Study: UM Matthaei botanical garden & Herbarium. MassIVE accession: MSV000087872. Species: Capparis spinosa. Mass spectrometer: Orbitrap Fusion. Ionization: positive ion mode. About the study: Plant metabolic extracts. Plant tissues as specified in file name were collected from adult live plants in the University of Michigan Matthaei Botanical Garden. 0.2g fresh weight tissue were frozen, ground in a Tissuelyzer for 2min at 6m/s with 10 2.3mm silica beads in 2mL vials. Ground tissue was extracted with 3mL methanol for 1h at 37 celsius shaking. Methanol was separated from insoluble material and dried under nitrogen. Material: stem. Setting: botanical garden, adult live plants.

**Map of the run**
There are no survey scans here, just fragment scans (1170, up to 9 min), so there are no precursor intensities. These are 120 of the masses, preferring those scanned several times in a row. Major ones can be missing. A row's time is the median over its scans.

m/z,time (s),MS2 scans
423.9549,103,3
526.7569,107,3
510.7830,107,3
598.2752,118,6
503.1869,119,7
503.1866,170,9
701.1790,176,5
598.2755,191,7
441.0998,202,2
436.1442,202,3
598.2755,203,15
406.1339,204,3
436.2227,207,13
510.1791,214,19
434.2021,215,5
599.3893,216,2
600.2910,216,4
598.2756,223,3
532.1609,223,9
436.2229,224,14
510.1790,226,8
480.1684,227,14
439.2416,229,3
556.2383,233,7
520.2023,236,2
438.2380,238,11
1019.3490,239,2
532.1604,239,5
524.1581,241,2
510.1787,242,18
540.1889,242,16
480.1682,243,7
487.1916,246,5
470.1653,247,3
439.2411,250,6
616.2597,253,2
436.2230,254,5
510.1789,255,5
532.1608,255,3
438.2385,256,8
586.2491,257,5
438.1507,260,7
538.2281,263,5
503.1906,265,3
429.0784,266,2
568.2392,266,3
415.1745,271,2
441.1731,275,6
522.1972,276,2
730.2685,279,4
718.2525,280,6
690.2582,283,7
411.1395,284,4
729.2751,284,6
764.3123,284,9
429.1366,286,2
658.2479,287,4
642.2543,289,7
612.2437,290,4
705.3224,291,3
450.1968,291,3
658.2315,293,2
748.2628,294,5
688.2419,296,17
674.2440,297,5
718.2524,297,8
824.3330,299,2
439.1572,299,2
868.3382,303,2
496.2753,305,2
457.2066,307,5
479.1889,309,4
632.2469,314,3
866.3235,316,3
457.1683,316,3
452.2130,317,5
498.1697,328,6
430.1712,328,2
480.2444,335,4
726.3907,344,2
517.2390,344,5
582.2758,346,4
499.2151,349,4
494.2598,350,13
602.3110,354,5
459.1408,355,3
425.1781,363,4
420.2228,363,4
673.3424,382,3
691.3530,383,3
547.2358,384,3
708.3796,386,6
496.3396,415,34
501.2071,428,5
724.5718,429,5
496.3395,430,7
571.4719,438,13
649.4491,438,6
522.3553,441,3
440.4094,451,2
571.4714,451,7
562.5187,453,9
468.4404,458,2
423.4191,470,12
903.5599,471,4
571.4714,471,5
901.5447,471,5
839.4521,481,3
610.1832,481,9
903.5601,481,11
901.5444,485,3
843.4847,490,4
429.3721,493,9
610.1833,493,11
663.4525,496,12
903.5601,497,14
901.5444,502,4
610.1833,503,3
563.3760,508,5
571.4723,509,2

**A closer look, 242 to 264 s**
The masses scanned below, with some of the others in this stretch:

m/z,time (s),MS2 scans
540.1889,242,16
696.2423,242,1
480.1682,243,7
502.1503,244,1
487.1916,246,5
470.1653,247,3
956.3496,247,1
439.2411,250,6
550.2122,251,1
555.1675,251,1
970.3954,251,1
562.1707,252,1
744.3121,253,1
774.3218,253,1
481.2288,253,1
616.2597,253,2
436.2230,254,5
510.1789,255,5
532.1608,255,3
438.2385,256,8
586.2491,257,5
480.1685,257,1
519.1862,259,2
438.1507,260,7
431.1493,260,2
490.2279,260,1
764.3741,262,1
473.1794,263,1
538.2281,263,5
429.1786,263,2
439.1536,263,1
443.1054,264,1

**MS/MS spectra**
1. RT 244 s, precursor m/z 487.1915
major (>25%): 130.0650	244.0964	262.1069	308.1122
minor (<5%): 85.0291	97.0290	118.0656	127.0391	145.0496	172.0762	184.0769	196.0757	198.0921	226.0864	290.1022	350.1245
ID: Ion formula C21H31N2O11+; adduct and structure open.
Peaks:
  85.0291 = C4H5O2+
  130.0650 = C9H8N+
  244.0964 = C14H14NO3+
  262.1069 = C14H16NO4+
  308.1122 = C15H18NO6+

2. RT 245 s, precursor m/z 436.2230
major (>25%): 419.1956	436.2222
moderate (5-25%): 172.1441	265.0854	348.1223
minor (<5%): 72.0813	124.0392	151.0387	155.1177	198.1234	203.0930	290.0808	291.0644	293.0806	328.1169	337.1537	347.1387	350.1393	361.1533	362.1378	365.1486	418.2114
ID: C25H30N3O4+; most likely C25H29N3O4 as [M+H]+. No structure assigned.
Peaks:
  72.0813 = C4H10N+
  151.0387 = C8H7O3+
  155.1177 = C8H15N2O+
  172.1441 = C8H18N3O+
  265.0854 = C17H13O3+
  290.0808 = C18H12NO3+
  291.0644 = C18H11O4+
  347.1387 = C21H19N2O3+ loss of C4H11NO
  348.1223 = C21H18NO4+ loss of C4H12N2
  362.1378 = C22H20NO4+ loss of C3H10N2
  365.1486 = C21H21N2O4+ loss of C4H9N
  418.2114 = C25H28N3O3+ loss of H2O
  419.1956 = C25H27N2O4+ loss of NH3
  436.2222 = precursor
Chance of each structure for C25H29N3O4 [M+H]+:
  Cadabicine, O=C1C=Cc2ccc(O)c(c2)Oc2ccc(cc2)C=CC(=O)NCCCNCCCCN1 (21%)
  O=C1C=Cc2ccc(cc2)Oc2cc(ccc2O)C=CC(=O)NCCCNCCCCN1 (in silico) (8%)
  other (71%)

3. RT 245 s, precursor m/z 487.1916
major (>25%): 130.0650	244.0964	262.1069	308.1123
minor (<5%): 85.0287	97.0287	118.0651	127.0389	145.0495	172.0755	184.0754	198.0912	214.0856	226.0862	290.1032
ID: Ion formula C21H31N2O11+; adduct and structure open.
Peaks:
  130.0650 = C9H8N+
  244.0964 = C14H14NO3+
  262.1069 = C14H16NO4+
  308.1123 = C15H18NO6+

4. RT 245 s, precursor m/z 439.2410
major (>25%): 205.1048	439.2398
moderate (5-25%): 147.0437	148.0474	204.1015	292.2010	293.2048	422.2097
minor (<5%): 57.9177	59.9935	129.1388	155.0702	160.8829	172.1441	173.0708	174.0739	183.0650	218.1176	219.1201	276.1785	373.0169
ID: [M+H]+ of C25H31N3O4; best candidate, uncertain: Dicoumaroyl Spermidine, O=C(C=Cc1ccc(O)cc1)NCCCCNCCCNC(=O)C=Cc1ccc(O)cc1. The selected precursor is its M+1 isotope peak.

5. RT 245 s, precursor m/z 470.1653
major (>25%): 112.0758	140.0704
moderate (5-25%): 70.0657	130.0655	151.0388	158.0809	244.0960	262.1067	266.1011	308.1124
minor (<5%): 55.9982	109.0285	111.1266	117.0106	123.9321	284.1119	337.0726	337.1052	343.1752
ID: Ion formula C21H28NO11+; adduct and structure open. Likely class: Carboxylic acids and derivatives.
Peaks:
  70.0657 = C4H8N+
  109.0285 = C6H5O2+
  112.0758 = C6H10NO+
  130.0655 = C9H8N+
  140.0704 = C7H10NO2+
  151.0388 = C8H7O3+
  158.0809 = C7H12NO3+
  244.0960 = C14H14NO3+
  262.1067 = C14H16NO4+
  266.1011 = C13H16NO5+
  308.1124 = C15H18NO6+

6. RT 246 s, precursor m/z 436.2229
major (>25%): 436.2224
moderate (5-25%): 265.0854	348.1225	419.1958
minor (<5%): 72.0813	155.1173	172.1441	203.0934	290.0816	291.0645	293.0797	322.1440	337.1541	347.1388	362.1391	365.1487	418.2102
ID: C25H30N3O4+; most likely C25H29N3O4 as [M+H]+. No structure assigned.
Peaks:
  72.0813 = C4H10N+
  155.1173 = C8H15N2O+
  172.1441 = C8H18N3O+
  265.0854 = C17H13O3+
  290.0816 = C18H12NO3+
  291.0645 = C18H11O4+
  337.1541 = C20H21N2O3+ loss of C5H9NO
  347.1388 = C21H19N2O3+ loss of C4H11NO
  348.1225 = C21H18NO4+ loss of C4H12N2
  362.1391 = C22H20NO4+ loss of C3H10N2
  365.1487 = C21H21N2O4+ loss of C4H9N
  418.2102 = C25H28N3O3+ loss of H2O
  419.1958 = C25H27N2O4+ loss of NH3
  436.2224 = precursor
Chance of each structure for C25H29N3O4 [M+H]+:
  Cadabicine, O=C1C=Cc2ccc(O)c(c2)Oc2ccc(cc2)C=CC(=O)NCCCNCCCCN1 (21%)
  O=C1C=Cc2ccc(cc2)Oc2cc(ccc2O)C=CC(=O)NCCCNCCCCN1 (in silico) (8%)
  other (71%)

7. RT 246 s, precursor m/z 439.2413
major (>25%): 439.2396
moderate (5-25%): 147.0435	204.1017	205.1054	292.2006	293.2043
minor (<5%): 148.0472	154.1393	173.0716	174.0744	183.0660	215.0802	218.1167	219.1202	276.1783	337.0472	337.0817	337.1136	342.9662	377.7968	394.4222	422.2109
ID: [M+H]+ of C25H31N3O4; best candidate, uncertain: Dicoumaroyl Spermidine, O=C(C=Cc1ccc(O)cc1)NCCCCNCCCNC(=O)C=Cc1ccc(O)cc1. The selected precursor is its M+1 isotope peak.

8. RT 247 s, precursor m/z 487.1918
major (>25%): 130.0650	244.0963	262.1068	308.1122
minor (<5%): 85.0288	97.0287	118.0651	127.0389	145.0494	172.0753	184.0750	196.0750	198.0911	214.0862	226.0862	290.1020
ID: Ion formula C21H31N2O11+; adduct and structure open.
Peaks:
  85.0288 = C4H5O2+
  130.0650 = C9H8N+
  244.0963 = C14H14NO3+
  262.1068 = C14H16NO4+
  308.1122 = C15H18NO6+

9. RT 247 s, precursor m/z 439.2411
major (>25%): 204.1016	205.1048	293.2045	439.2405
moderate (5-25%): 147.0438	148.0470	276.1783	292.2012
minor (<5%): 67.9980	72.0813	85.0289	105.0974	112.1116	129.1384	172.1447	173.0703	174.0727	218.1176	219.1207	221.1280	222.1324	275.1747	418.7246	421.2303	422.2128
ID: [M+H]+ of C25H31N3O4; a weak lead is Dicoumaroyl Spermidine, O=C(C=Cc1ccc(O)cc1)NCCCCNCCCNC(=O)C=Cc1ccc(O)cc1 or something close to it. The selected precursor is its M+1 isotope peak.

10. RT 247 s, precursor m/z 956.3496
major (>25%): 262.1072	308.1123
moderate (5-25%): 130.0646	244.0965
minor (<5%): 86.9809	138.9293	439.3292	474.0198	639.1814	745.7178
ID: C42H58N3O22+; most likely C21H27NO11 as [2M+NH4]+. No structure assigned. Likely class: Carboxylic acids and derivatives. This ion alone may not settle the call.
Peaks:
  130.0646 = C9H8N+
  244.0965 = C14H14NO3+
  262.1072 = C14H16NO4+
  308.1123 = C15H18NO6+

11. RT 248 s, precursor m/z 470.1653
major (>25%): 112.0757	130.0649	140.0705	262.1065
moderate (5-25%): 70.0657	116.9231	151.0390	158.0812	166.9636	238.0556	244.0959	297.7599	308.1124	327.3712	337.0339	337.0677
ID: C21H28NO11+; most likely C21H27NO11 as [M+H]+. No structure assigned. Likely class: Carboxylic acids and derivatives.
Peaks:
  70.0657 = C4H8N+
  112.0757 = C6H10NO+
  130.0649 = C9H8N+
  140.0705 = C7H10NO2+
  151.0390 = C8H7O3+
  158.0812 = C7H12NO3+
  238.0556 = C7H12NO8+
  244.0959 = C14H14NO3+
  262.1065 = C14H16NO4+
  308.1124 = C15H18NO6+

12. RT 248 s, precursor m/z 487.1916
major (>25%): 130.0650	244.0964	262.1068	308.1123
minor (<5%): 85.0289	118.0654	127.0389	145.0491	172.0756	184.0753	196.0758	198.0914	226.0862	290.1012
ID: Elutes with scan 10, and together they fit one molecule, C21H27NO11, as [2M+NH4]+ there and [M+NH4]+ here. The ion is then C21H31N2O11+.
Peaks:
  85.0289 = C4H5O2+
  130.0650 = C9H8N+
  244.0964 = C14H14NO3+
  262.1068 = C14H16NO4+
  308.1123 = C15H18NO6+

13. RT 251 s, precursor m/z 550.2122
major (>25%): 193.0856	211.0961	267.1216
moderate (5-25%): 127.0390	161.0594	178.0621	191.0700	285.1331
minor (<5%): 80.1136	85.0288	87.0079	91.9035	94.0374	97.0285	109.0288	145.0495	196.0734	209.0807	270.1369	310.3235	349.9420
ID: Ion formula probably C23H36NO14+.
Peaks:
  85.0288 = C4H5O2+
  127.0390 = C6H7O3+
  161.0594 = C10H9O2+
  178.0621 = C10H10O3+•
  191.0700 = C11H11O3+
  193.0856 = C11H13O3+
  211.0961 = C11H15O4+
  267.1216 = C14H19O5+
  285.1331 = C14H21O6+

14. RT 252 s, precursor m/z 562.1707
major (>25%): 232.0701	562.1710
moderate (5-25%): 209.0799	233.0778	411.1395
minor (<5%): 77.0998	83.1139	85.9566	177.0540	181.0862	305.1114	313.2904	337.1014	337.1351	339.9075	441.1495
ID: C25H33NNaO10S+; most likely C25H33NO10S as [M+Na]+. No structure assigned.
Peaks:
  209.0799 = C11H13O4+
  232.0701 = C11H13NaO4+•
  233.0778 = C11H14NaO4+
  411.1395 = C21H24NaO7+
  562.1710 = precursor
Chance of each structure for C25H33NO10S [M+Na]+:
  COc1cc(C(SCC(N)C(=O)O)C(CO)Oc2c(OC)cc(C=CCO)cc2OC)cc(OC)c1O (in silico) (15%)
  other (85%)

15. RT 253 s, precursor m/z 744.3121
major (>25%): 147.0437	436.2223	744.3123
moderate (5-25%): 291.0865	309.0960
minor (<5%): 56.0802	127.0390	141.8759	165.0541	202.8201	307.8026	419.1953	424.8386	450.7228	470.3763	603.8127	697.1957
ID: Ion formula probably C40H46N3O11+.
Peaks:
  127.0390 = C6H7O3+
  147.0437 = C9H7O2+
  291.0865 = C15H15O6+
  309.0960 = C15H17O7+
  419.1953 = C25H27N2O4+
  436.2223 = C25H30N3O4+
  744.3123 = precursor

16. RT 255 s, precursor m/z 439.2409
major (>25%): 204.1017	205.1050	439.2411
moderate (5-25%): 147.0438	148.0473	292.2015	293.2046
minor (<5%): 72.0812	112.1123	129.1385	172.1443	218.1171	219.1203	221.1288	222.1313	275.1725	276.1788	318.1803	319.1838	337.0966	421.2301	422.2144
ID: [M+H]+ of C25H31N3O4; a weak lead is Dicoumaroyl Spermidine, O=C(C=Cc1ccc(O)cc1)NCCCCNCCCNC(=O)C=Cc1ccc(O)cc1 or something close to it. The selected precursor is its M+1 isotope peak.

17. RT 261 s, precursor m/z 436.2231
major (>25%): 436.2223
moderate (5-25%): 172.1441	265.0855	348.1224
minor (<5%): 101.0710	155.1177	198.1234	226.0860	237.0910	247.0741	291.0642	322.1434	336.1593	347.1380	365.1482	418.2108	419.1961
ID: C25H30N3O4+; most likely C25H29N3O4 as [M+H]+. No structure assigned.
Peaks:
  155.1177 = C8H15N2O+
  172.1441 = C8H18N3O+
  198.1234 = C9H16N3O2+
  226.0860 = C14H12NO2+
  237.0910 = C16H13O2+
  247.0741 = C17H11O2+
  265.0855 = C17H13O3+
  291.0642 = C18H11O4+
  322.1434 = C20H20NO3+
  336.1593 = C21H22NO3+
  347.1380 = C21H19N2O3+ loss of C4H11NO
  348.1224 = C21H18NO4+ loss of C4H12N2
  365.1482 = C21H21N2O4+ loss of C4H9N
  418.2108 = C25H28N3O3+ loss of H2O
  419.1961 = C25H27N2O4+ loss of NH3
  436.2223 = precursor
Chance of each structure for C25H29N3O4 [M+H]+:
  Cadabicine, O=C1C=Cc2ccc(O)c(c2)Oc2ccc(cc2)C=CC(=O)NCCCNCCCCN1 (11%)
  O=C1C=Cc2ccc(cc2)Oc2cc(ccc2O)C=CC(=O)NCCCNCCCCN1 (in silico) (4%)
  O=C1C=CC23C=CC(=O)NCCCCNCCCNC(=O)C=Cc4ccc(c2c4)OC3C1 (in silico) (3%)
  other (82%)

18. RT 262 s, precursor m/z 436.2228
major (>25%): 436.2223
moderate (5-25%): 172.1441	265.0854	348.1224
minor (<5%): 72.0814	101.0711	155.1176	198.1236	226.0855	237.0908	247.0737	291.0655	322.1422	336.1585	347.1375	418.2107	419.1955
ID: C25H30N3O4+; most likely C25H29N3O4 as [M+H]+. No structure assigned.
Peaks:
  101.0711 = C4H9N2O+
  155.1176 = C8H15N2O+
  172.1441 = C8H18N3O+
  198.1236 = C9H16N3O2+
  226.0855 = C14H12NO2+
  237.0908 = C16H13O2+
  265.0854 = C17H13O3+
  291.0655 = C18H11O4+
  336.1585 = C21H22NO3+
  348.1224 = C21H18NO4+ loss of C4H12N2
  418.2107 = C25H28N3O3+ loss of H2O
  419.1955 = C25H27N2O4+ loss of NH3
  436.2223 = precursor
Chance of each structure for C25H29N3O4 [M+H]+:
  Cadabicine, O=C1C=Cc2ccc(O)c(c2)Oc2ccc(cc2)C=CC(=O)NCCCNCCCCN1 (11%)
  O=C1C=Cc2ccc(cc2)Oc2cc(ccc2O)C=CC(=O)NCCCNCCCCN1 (in silico) (4%)
  O=C1C=CC23C=CC(=O)NCCCCNCCCNC(=O)C=Cc4ccc(c2c4)OC3C1 (in silico) (3%)
  other (82%)

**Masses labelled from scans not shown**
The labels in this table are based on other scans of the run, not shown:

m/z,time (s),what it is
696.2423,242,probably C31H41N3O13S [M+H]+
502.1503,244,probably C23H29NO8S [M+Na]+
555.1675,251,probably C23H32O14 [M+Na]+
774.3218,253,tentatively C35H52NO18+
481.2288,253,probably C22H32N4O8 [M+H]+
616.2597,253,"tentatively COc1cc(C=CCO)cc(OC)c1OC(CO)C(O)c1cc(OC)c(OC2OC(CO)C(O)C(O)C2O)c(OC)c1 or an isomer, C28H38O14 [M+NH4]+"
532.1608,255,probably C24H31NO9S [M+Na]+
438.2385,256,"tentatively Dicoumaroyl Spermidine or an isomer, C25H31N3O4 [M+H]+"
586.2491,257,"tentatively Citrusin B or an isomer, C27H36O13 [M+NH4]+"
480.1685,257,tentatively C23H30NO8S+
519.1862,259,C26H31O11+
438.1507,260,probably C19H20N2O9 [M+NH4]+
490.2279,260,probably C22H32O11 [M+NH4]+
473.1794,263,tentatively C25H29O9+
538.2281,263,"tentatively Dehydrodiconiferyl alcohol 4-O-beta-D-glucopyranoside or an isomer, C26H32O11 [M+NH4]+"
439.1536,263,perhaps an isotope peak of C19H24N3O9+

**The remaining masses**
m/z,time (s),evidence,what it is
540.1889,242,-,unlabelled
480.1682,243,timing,probably [M+H]+ of the molecule that gives 502.1503 (C23H29NO8S)
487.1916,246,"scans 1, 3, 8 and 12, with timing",probably [M+NH4]+ of the molecule that gives 956.3496 (C21H27NO11)
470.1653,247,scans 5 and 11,probably C21H27NO11 [M+H]+
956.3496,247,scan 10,probably C21H27NO11 [2M+NH4]+
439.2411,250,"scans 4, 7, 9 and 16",perhaps an isotope peak of C25H32N3O4+
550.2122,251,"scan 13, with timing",probably [M+NH4]+ of the molecule that gives 555.1675 (C23H32O14)
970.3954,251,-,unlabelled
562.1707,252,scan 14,probably C25H33NO10S [M+Na]+
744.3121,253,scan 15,tentatively C40H46N3O11+
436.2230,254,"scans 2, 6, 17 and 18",probably C25H29N3O4 [M+H]+
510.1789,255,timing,probably [M+H]+ of the molecule that gives 532.1608 (C24H31NO9S)
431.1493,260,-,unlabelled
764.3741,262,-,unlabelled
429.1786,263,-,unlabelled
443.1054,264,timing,probably [M+Na]+ of the molecule that gives 438.1507 (C19H20N2O9)

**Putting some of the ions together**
- At 244 s, 2 masses probably come from one molecule, C23H29NO8S: 502.1503 [M+Na]+ and 480.1682 [M+H]+.
- At 247 s, 2 masses probably come from one molecule, C21H27NO11: 956.3496 [2M+NH4]+ and 487.1916 [M+NH4]+.
- At 251 s, 2 masses probably come from one molecule, C23H32O14: 555.1675 [M+Na]+ and 550.2122 [M+NH4]+.
- At 255 s, 2 masses probably come from one molecule, C24H31NO9S: 532.1608 [M+Na]+ and 510.1789 [M+H]+.
- At 260 s, 2 masses probably come from one molecule, C19H20N2O9: 438.1507 [M+NH4]+ and 443.1054 [M+Na]+.